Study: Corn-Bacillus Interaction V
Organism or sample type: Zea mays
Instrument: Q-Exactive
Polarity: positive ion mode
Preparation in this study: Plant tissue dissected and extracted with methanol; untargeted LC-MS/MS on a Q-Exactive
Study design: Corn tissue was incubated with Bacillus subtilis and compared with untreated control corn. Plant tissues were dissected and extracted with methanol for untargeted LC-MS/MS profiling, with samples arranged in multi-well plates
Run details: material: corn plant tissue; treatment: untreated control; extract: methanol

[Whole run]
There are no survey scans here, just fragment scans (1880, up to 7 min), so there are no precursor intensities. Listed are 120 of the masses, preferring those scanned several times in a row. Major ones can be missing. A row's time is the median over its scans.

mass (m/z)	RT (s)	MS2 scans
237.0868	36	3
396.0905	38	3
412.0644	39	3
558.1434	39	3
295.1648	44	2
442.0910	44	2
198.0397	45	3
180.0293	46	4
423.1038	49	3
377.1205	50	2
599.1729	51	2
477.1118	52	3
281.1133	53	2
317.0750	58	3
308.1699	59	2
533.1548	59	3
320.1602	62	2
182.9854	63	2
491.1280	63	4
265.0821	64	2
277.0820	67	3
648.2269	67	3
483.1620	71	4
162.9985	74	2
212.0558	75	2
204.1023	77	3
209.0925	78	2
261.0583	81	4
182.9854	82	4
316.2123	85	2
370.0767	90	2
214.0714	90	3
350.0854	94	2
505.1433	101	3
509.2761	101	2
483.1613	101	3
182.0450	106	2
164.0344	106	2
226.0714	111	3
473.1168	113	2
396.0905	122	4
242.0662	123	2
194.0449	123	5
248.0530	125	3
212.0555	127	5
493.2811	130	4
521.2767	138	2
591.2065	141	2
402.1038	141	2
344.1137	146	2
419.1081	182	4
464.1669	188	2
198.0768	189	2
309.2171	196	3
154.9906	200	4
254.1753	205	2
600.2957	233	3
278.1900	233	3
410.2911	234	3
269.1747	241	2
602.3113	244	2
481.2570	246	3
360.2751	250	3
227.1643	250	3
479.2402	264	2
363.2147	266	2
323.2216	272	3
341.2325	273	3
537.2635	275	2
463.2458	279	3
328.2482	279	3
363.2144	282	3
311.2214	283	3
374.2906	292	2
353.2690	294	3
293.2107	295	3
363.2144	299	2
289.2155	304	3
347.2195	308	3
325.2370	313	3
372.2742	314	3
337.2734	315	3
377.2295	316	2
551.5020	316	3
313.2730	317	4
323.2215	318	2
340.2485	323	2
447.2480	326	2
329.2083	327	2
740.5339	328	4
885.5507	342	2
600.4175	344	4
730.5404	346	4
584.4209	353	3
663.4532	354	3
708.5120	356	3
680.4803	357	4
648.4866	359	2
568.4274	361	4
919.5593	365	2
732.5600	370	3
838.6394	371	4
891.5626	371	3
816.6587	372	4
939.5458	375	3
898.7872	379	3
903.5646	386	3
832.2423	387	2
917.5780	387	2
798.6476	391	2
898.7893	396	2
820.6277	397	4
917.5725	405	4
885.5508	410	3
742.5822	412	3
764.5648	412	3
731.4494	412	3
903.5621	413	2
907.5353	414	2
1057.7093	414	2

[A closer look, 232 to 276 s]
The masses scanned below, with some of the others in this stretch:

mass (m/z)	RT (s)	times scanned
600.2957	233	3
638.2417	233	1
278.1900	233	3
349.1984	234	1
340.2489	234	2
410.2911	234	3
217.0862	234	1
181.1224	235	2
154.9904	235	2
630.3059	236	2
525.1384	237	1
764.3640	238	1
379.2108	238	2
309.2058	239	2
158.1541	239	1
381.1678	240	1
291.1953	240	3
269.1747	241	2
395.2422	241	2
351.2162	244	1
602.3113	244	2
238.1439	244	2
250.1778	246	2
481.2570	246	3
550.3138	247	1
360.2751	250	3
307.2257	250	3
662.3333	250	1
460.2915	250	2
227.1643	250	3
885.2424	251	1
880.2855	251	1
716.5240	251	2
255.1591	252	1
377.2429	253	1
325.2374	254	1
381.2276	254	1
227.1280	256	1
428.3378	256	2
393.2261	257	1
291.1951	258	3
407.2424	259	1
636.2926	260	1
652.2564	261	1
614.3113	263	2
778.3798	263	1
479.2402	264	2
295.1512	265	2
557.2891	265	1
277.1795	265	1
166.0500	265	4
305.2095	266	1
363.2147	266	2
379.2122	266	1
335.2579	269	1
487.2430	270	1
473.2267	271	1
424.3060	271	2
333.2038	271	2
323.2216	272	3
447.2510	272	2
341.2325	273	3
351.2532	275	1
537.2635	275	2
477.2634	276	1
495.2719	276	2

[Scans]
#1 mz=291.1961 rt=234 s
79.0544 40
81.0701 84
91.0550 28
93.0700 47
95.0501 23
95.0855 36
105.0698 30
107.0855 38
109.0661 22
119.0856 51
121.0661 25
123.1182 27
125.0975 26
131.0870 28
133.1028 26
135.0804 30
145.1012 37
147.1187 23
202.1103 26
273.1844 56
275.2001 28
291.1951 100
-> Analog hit: FA 18:4+1O | CCC=CCC1C(=O)C=CC1CCCCCCCC(=O)O | [M+H-H2O]+ | delta +15.9949 | +O. Ion formula C18H27O3+. Treat the relationship as a lead only.
Assigned peaks: 291.1951 C18H27O3+ precursor; 273.1844 C18H25O2+; 145.1012 C11H13+; 135.0804 C9H11O+; 119.0856 C9H11+; 107.0855 C8H11+; 105.0698 C8H9+; 95.0855 C7H11+; 95.0501 C6H7O+; 93.0700 C7H9+; 91.0550 C7H7+; 81.0701 C6H9+; 79.0544 C6H7+

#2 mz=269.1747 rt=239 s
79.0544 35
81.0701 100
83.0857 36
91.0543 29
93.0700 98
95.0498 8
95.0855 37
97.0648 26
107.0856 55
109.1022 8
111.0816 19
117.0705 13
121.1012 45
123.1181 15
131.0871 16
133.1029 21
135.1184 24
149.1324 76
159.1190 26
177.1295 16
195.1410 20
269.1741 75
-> The ion is C15H25O4+.
Assigned peaks: 269.1741 C15H25O4+ precursor; 149.1324 C11H17+; 121.1012 C9H13+; 117.0705 C9H9+; 109.1022 C8H13+; 107.0856 C8H11+; 97.0648 C6H9O+; 95.0855 C7H11+; 95.0498 C6H7O+; 93.0700 C7H9+; 91.0543 C7H7+; 83.0857 C6H11+; 81.0701 C6H9+; 79.0544 C6H7+

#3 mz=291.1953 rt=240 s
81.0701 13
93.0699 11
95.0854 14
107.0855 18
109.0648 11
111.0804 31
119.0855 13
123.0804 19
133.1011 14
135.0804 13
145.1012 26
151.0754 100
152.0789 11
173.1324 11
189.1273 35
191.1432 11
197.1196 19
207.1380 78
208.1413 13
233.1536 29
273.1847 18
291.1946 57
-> The ion is C18H27O3+.
Assigned peaks: 291.1946 C18H27O3+ precursor; 273.1847 C18H25O2+; 233.1536 C15H21O2+; 207.1380 C13H19O2+; 191.1432 C13H19O+; 189.1273 C13H17O+; 173.1324 C13H17+; 151.0754 C9H11O2+; 145.1012 C11H13+; 135.0804 C9H11O+; 133.1011 C10H13+; 123.0804 C8H11O+; 119.0855 C9H11+; 111.0804 C7H11O+; 109.0648 C7H9O+; 107.0855 C8H11+; 95.0854 C7H11+; 93.0699 C7H9+; 81.0701 C6H9+

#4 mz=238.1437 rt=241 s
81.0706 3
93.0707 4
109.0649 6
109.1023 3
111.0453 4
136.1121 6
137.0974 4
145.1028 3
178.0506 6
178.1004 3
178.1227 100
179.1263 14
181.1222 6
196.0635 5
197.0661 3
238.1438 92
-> The ion is C13H20NO3+.
Assigned peaks: 238.1438 C13H20NO3+ precursor; 181.1222 C11H17O2+; 178.1227 C11H16NO+; 136.1121 C9H14N+; 109.0649 C7H9O+

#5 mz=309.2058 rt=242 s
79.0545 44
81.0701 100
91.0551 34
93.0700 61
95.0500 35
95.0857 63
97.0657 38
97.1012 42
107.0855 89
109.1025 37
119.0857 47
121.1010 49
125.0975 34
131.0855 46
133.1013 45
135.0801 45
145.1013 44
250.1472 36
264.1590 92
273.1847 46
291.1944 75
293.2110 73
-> The ion is C18H29O4+.
Assigned peaks: 291.1944 C18H27O3+; 273.1847 C18H25O2+; 145.1013 C11H13+; 135.0801 C9H11O+; 133.1013 C10H13+; 131.0855 C10H11+; 121.1010 C9H13+; 119.0857 C9H11+; 107.0855 C8H11+; 97.1012 C7H13+; 97.0657 C6H9O+; 95.0857 C7H11+; 95.0500 C6H7O+; 93.0700 C7H9+; 91.0551 C7H7+; 81.0701 C6H9+; 79.0545 C6H7+

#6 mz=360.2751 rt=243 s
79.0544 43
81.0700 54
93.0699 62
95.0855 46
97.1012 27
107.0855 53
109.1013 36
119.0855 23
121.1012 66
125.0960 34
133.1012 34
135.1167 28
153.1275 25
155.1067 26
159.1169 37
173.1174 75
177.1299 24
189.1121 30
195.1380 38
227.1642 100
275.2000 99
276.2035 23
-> Likely formula C19H34O5 ([M+NH4]+, ion C19H38NO5+).
Assigned peaks: 275.2000 C18H27O2+; 227.1642 C13H23O3+; 195.1380 C12H19O2+; 189.1121 C9H17O4+; 173.1174 C9H17O3+; 159.1169 C12H15+; 155.1067 C9H15O2+; 153.1275 C10H17O+; 135.1167 C10H15+; 133.1012 C10H13+; 125.0960 C8H13O+; 121.1012 C9H13+; 119.0855 C9H11+; 109.1013 C8H13+; 107.0855 C8H11+; 97.1012 C7H13+; 95.0855 C7H11+; 93.0699 C7H9+; 81.0700 C6H9+; 79.0544 C6H7+

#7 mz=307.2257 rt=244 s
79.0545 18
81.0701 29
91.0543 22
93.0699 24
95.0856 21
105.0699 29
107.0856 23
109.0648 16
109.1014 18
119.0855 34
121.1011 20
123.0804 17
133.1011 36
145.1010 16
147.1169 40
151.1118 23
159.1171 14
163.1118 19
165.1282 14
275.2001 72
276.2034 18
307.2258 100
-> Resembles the [M+H-2H2O]+ spectrum of FA 18:2;O3 (m/z 293.2111); the precursor differs by +CH2. Ion formula C19H31O3+. Treat the relationship as a lead only.
Assigned peaks: 307.2258 C19H31O3+ precursor; 275.2001 C18H27O2+; 165.1282 C11H17O+; 163.1118 C11H15O+; 159.1171 C12H15+; 151.1118 C10H15O+; 147.1169 C11H15+; 145.1010 C11H13+; 133.1011 C10H13+; 123.0804 C8H11O+; 121.1011 C9H13+; 119.0855 C9H11+; 109.1014 C8H13+; 109.0648 C7H9O+; 107.0856 C8H11+; 105.0699 C8H9+; 95.0856 C7H11+; 93.0699 C7H9+; 91.0543 C7H7+; 81.0701 C6H9+; 79.0545 C6H7+

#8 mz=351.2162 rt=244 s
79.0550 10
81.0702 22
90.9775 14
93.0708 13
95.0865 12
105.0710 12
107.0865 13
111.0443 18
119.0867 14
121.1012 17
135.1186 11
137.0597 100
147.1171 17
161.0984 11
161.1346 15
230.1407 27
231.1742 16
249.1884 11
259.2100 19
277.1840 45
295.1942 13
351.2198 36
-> The ion is C20H31O5+.
Assigned peaks: 351.2198 C20H31O5+ precursor; 231.1742 C16H23O+; 147.1171 C11H15+; 137.0597 C8H9O2+; 121.1012 C9H13+; 111.0443 C6H7O2+; 107.0865 C8H11+; 105.0710 C8H9+; 95.0865 C7H11+; 93.0708 C7H9+; 81.0702 C6H9+; 79.0550 C6H7+

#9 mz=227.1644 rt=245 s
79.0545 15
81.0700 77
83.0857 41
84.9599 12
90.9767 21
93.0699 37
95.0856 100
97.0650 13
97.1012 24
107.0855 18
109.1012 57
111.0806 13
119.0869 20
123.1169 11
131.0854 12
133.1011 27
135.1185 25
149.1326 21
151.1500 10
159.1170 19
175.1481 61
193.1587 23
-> The ion is C13H23O3+.
Assigned peaks: 159.1170 C12H15+; 149.1326 C11H17+; 133.1011 C10H13+; 131.0854 C10H11+; 123.1169 C9H15+; 111.0806 C7H11O+; 109.1012 C8H13+; 107.0855 C8H11+; 97.1012 C7H13+; 97.0650 C6H9O+; 95.0856 C7H11+; 93.0699 C7H9+; 83.0857 C6H11+; 81.0700 C6H9+; 79.0545 C6H7+

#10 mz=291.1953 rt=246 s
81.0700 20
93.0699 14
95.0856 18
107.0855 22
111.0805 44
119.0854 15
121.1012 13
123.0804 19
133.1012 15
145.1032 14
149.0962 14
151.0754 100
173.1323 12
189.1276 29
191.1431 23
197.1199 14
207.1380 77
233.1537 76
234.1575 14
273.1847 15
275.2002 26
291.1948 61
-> The ion is C18H27O3+.
Assigned peaks: 291.1948 C18H27O3+ precursor; 273.1847 C18H25O2+; 233.1537 C15H21O2+; 207.1380 C13H19O2+; 191.1431 C13H19O+; 189.1276 C13H17O+; 173.1323 C13H17+; 151.0754 C9H11O2+; 149.0962 C10H13O+; 133.1012 C10H13+; 123.0804 C8H11O+; 121.1012 C9H13+; 119.0854 C9H11+; 111.0805 C7H11O+; 107.0855 C8H11+; 95.0856 C7H11+; 93.0699 C7H9+; 81.0700 C6H9+

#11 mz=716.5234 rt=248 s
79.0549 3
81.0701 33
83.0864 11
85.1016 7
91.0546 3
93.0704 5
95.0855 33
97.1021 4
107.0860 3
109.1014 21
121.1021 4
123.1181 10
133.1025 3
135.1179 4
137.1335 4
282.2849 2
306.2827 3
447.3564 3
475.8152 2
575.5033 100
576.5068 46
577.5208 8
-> phosphatidylethanolamine; PE 34:2; C39H74NO8P; [M+H]+.
Assigned peaks: 577.5208 C37H69O4+; 575.5033 C37H67O4+; 135.1179 C10H15+; 121.1021 C9H13+; 109.1014 C8H13+; 97.1021 C7H13+; 95.0855 C7H11+; 93.0704 C7H9+; 85.1016 C6H13+; 83.0864 C6H11+; 81.0701 C6H9+

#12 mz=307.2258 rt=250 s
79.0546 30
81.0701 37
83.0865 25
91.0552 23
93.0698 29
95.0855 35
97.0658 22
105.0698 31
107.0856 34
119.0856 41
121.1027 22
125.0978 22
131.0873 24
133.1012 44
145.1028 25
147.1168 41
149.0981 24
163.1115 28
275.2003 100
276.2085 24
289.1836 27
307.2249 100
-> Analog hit: FA 18:2;O3 | [M+H-2H2O]+ | delta +14.0157 | +CH2. That gives C19H31O3+. Suggests one more CH2 (methylated form or homolog). The link is tentative.
Assigned peaks: 307.2249 C19H31O3+ precursor; 275.2003 C18H27O2+; 163.1115 C11H15O+; 147.1168 C11H15+; 133.1012 C10H13+; 119.0856 C9H11+; 107.0856 C8H11+; 105.0698 C8H9+; 97.0658 C6H9O+; 95.0855 C7H11+; 93.0698 C7H9+; 91.0552 C7H7+; 83.0865 C6H11+; 81.0701 C6H9+; 79.0546 C6H7+

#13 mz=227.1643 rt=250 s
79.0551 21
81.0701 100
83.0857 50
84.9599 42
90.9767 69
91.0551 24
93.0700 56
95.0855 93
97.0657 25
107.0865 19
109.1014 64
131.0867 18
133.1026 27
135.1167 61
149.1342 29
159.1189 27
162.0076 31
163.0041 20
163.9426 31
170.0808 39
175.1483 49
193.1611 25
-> The ion is C13H23O3+.
Assigned peaks: 135.1167 C10H15+; 109.1014 C8H13+; 107.0865 C8H11+; 97.0657 C6H9O+; 95.0855 C7H11+; 93.0700 C7H9+; 91.0551 C7H7+; 83.0857 C6H11+; 81.0701 C6H9+; 79.0551 C6H7+

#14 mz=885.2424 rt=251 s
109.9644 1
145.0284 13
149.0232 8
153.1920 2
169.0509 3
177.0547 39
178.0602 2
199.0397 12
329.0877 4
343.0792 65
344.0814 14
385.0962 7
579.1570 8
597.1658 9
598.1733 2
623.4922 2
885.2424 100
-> [M+Na]+ of C40H46O21; a weak lead is COc1cc(C=CC(=O)OCC2OC(COC(C)=O)(OC3OC(COC(C)=O)C(O)C(OC(C)=O)C3OC(C)=O)C(OC(=O)C=Cc3ccc(O)c(OC)c3)C2O)ccc1O or something close to it. Class: Carboxylic acids and derivatives.
Assigned peaks: 885.2424 C40H46NaO21+ precursor; 329.0877 C14H17O9+; 199.0397 C12H7O3+; 177.0547 C10H9O3+; 149.0232 C8H5O3+; 145.0284 C9H5O2+

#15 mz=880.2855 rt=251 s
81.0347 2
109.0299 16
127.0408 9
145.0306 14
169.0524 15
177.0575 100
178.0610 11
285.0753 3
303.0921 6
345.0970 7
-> Comes out with scan 14, and together they fit one molecule, C40H46O21, as [M+Na]+ there and [M+NH4]+ here. The ion is then C40H50NO21+.
Assigned peaks: 345.0970 C18H17O7+; 303.0921 C9H19O11+; 177.0575 C13H7N+•; 169.0524 C11H7NO+•

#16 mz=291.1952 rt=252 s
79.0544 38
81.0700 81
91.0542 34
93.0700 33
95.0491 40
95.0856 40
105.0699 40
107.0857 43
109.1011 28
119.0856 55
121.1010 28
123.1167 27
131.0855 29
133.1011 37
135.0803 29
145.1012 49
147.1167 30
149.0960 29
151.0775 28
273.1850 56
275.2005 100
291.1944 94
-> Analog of 8-[3-oxo-2-[(E)-pent-2-enyl]cyclopenten-1-yl]octanoic acid (CCC=CCC1=C(CCCCCCCC(=O)O)CCC1=O); mass difference -2.0157, -H2. Ion C18H27O3+, neutral C18H26O3. The formula is firmer than the structure.
Assigned peaks: 291.1944 C18H27O3+ precursor; 273.1850 C18H25O2+; 149.0960 C10H13O+; 147.1167 C11H15+; 145.1012 C11H13+; 135.0803 C9H11O+; 133.1011 C10H13+; 131.0855 C10H11+; 121.1010 C9H13+; 119.0856 C9H11+; 109.1011 C8H13+; 107.0857 C8H11+; 105.0699 C8H9+; 95.0856 C7H11+; 95.0491 C6H7O+; 93.0700 C7H9+; 91.0542 C7H7+; 81.0700 C6H9+; 79.0544 C6H7+

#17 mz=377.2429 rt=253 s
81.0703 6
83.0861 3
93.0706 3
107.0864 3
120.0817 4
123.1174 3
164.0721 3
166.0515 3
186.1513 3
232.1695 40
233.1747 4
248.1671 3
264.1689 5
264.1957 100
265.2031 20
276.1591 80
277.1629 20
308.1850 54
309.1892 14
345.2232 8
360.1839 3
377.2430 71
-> Ion formula probably C21H33N2O4+.
Assigned peaks: 377.2430 C21H33N2O4+ precursor; 308.1850 C17H26NO4+; 276.1591 C16H22NO3+; 265.2031 C16H27NO2+•; 264.1957 C16H26NO2+; 232.1695 C15H22NO+; 120.0817 C8H10N+; 81.0703 C6H9+

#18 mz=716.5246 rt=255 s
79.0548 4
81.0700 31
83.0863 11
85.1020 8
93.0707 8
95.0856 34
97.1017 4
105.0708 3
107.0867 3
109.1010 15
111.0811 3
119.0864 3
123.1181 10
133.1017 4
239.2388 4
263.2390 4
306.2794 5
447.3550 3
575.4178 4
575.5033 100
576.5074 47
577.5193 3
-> Level 3: PE 34:2 | C39H74NO8P | [M+H]+.
Assigned peaks: 575.5033 C37H67O4+; 306.2794 C20H36NO+; 109.1010 C8H13+; 97.1017 C7H13+; 95.0856 C7H11+; 93.0707 C7H9+; 85.1020 C6H13+; 83.0863 C6H11+; 81.0700 C6H9+; 79.0548 C6H7+

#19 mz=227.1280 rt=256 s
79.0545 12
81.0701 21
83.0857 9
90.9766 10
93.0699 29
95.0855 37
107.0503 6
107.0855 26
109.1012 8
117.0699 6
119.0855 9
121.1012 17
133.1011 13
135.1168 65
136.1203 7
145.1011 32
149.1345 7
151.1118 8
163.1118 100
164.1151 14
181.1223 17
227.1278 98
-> The ion is C12H19O4+.
Assigned peaks: 227.1278 C12H19O4+ precursor; 181.1223 C11H17O2+; 163.1118 C11H15O+; 151.1118 C10H15O+; 145.1011 C11H13+; 135.1168 C10H15+; 133.1011 C10H13+; 121.1012 C9H13+; 119.0855 C9H11+; 117.0699 C9H9+; 109.1012 C8H13+; 107.0855 C8H11+; 95.0855 C7H11+; 93.0699 C7H9+; 83.0857 C6H11+; 81.0701 C6H9+; 79.0545 C6H7+

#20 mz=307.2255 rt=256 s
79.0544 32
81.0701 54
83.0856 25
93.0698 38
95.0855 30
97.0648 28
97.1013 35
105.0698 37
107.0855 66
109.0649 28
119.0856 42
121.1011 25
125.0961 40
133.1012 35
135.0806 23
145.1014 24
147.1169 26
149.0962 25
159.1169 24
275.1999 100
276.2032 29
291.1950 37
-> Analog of 8-[3-oxo-2-[(E)-pent-2-enyl]cyclopenten-1-yl]octanoic acid (CCC=CCC1=C(CCCCCCCC(=O)O)CCC1=O); mass difference +14.0157, +CH2. Likely C19H30O3, observed as [M+H]+. Treat the relationship as a lead only.
Assigned peaks: 275.1999 C18H27O2+; 159.1169 C12H15+; 149.0962 C10H13O+; 147.1169 C11H15+; 145.1014 C11H13+; 135.0806 C9H11O+; 133.1012 C10H13+; 121.1011 C9H13+; 119.0856 C9H11+; 109.0649 C7H9O+; 107.0855 C8H11+; 105.0698 C8H9+; 97.0648 C6H9O+; 95.0855 C7H11+; 93.0698 C7H9+; 81.0701 C6H9+; 79.0544 C6H7+

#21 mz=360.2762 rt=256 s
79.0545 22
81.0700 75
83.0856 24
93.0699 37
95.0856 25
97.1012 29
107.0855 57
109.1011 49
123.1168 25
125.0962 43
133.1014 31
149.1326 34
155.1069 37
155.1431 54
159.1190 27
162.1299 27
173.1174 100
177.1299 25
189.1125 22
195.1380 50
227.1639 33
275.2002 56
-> Likely formula C19H34O5 ([M+NH4]+, ion C19H38NO5+). Class: Fatty Acyls.
Assigned peaks: 275.2002 C18H27O2+; 227.1639 C13H23O3+; 195.1380 C12H19O2+; 189.1125 C9H17O4+; 173.1174 C9H17O3+; 155.1431 C10H19O+; 155.1069 C9H15O2+; 149.1326 C11H17+; 133.1014 C10H13+; 125.0962 C8H13O+; 123.1168 C9H15+; 109.1011 C8H13+; 107.0855 C8H11+; 97.1012 C7H13+; 95.0856 C7H11+; 93.0699 C7H9+; 83.0856 C6H11+; 81.0700 C6H9+; 79.0545 C6H7+

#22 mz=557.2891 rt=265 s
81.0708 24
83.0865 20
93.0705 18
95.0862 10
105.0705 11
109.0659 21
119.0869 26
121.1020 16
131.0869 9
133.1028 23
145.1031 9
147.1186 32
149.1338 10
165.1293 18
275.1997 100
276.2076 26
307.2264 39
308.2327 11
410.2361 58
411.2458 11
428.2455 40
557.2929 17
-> Neutral losses: C5H7NO3 to 428.2455. Small ions: 121.1020 C9H13+, 109.0659 C7H9O+, 105.0705 C8H9+, 95.0862 C7H11+, 93.0705 C7H9+, 83.0865 C6H11+, 81.0708 C6H9+. No confident formula. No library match.

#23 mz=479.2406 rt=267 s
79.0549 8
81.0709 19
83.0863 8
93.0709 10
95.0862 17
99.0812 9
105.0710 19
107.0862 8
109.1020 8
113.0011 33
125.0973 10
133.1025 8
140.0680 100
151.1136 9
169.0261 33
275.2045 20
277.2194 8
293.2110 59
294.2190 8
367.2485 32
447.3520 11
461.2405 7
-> Small ions: 109.1020 C8H13+, 107.0862 C8H11+, 99.0812 C6H11O+, 95.0862 C7H11+, 93.0709 C7H9+, 83.0863 C6H11+, 81.0709 C6H9+, 79.0549 C6H7+. No confident formula. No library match.

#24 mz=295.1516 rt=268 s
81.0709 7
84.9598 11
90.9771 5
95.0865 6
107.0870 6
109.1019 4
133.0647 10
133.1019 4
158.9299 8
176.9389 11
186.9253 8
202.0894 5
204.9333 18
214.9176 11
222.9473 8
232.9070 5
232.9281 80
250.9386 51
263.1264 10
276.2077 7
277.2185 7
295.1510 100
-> Likely formula C14H24O5 ([M+Na]+, ion C14H24NaO5+). Some main peaks are unassigned, so the spectrum may be mixed.

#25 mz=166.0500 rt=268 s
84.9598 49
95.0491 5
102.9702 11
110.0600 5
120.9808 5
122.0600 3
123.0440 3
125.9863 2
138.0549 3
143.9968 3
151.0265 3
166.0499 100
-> Likely calcium adduct ion: CaC2H12N3O3+.

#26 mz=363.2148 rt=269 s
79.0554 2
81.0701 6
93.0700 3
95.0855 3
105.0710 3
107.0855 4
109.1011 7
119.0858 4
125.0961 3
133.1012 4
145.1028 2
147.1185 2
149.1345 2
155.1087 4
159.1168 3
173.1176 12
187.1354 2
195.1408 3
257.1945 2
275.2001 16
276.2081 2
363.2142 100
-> Likely formula C19H32O5 ([M+Na]+, ion C19H32NaO5+). This scan alone may not settle the call.
Assigned peaks: 363.2142 C19H32NaO5+ precursor; 276.2081 C18H28O2+•; 275.2001 C18H27O2+; 173.1176 C9H17O3+; 159.1168 C12H15+; 133.1012 C10H13+; 125.0961 C8H13O+; 119.0858 C9H11+; 109.1011 C8H13+; 107.0855 C8H11+; 95.0855 C7H11+; 93.0700 C7H9+; 81.0701 C6H9+

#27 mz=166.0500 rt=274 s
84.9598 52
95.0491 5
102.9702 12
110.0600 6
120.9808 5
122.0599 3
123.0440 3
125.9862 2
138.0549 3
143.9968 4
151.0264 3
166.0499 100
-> Likely calcium adduct ion: CaC2H12N3O3+.

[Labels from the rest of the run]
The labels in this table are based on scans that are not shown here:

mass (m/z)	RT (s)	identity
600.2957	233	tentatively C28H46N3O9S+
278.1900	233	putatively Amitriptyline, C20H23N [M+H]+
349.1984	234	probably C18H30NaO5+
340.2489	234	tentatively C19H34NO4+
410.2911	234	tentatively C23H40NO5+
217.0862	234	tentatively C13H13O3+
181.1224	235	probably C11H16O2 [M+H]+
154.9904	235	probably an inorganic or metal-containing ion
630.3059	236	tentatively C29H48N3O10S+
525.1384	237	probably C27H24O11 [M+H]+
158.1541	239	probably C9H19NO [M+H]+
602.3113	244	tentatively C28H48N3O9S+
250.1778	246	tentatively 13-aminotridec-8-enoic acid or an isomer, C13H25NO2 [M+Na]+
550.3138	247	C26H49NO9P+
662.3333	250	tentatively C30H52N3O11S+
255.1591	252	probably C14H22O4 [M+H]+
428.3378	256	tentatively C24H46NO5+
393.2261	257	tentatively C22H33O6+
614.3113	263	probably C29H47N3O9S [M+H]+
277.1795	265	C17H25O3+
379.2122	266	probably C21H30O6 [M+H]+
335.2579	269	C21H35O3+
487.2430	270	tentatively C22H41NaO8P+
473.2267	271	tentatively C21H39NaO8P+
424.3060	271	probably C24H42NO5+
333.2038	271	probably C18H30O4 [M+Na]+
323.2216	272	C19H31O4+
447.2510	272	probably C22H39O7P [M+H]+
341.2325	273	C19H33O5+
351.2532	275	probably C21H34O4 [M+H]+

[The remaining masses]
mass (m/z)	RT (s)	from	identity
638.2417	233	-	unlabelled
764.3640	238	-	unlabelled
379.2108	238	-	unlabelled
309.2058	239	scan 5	C18H29O4+
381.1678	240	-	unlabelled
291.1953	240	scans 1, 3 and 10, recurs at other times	C18H27O3+ (perhaps background, or a peak's tail)
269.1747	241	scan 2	C15H25O4+
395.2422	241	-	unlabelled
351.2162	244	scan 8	C20H31O5+
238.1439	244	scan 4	C13H20NO3+
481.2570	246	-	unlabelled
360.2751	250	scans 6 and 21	probably C19H34O5 [M+NH4]+
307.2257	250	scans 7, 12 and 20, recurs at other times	probably C19H30O3 [M+H]+ (perhaps background, or a peak's tail)
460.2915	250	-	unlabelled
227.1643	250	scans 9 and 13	C13H23O3+
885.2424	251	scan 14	tentatively COc1cc(C=CC(=O)OCC2OC(COC(C)=O)(OC3OC(COC(C)=O)C(O)C(OC(C)=O)C3OC(C)=O)C(OC(=O)C=Cc3ccc(O)c(OC)c3)C2O)ccc1O or an isomer, C40H46O21 [M+Na]+
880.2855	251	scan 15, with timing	probably [M+NH4]+ of the molecule that gives 885.2424 (C40H46O21)
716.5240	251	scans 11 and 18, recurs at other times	PE 34:2, C39H74NO8P [M+H]+ (perhaps background, or a peak's tail)
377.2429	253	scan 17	tentatively C21H33N2O4+
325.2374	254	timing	probably [M+H-H2O]+ of the molecule that gives 360.2751 (C19H34O5)
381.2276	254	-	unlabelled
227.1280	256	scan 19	C12H19O4+
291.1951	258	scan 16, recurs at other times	C18H27O3+ (perhaps background, or a peak's tail)
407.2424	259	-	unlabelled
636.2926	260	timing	probably [M+Na]+ of the molecule that gives 614.3113 (C29H47N3O9S)
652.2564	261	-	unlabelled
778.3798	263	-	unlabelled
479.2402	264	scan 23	unlabelled
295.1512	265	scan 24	probably C14H24O5 [M+Na]+ (the spectrum may be mixed)
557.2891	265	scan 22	unlabelled
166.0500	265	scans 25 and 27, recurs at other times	probably a calcium adduct ion (perhaps background, or a peak's tail)
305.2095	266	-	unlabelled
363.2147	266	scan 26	probably C19H32O5 [M+Na]+
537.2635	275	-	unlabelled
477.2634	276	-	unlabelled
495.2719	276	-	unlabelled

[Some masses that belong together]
- At 250 s, 2 masses probably come from one molecule, C19H34O5: 360.2751 [M+NH4]+ and 325.2374 [M+H-H2O]+.
- At 251 s, 2 masses probably come from one molecule, tentatively COc1cc(C=CC(=O)OCC2OC(COC(C)=O)(OC3OC(COC(C)=O)C(O)C(OC(C)=O)C3OC(C)=O)C(OC(=O)C=Cc3ccc(O)c(OC)c3)C2O)ccc1O or an isomer (C40H46O21): 885.2424 [M+Na]+ and 880.2855 [M+NH4]+.
- At 263 s, 2 masses probably come from one molecule, C29H47N3O9S: 614.3113 [M+H]+ and 636.2926 [M+Na]+.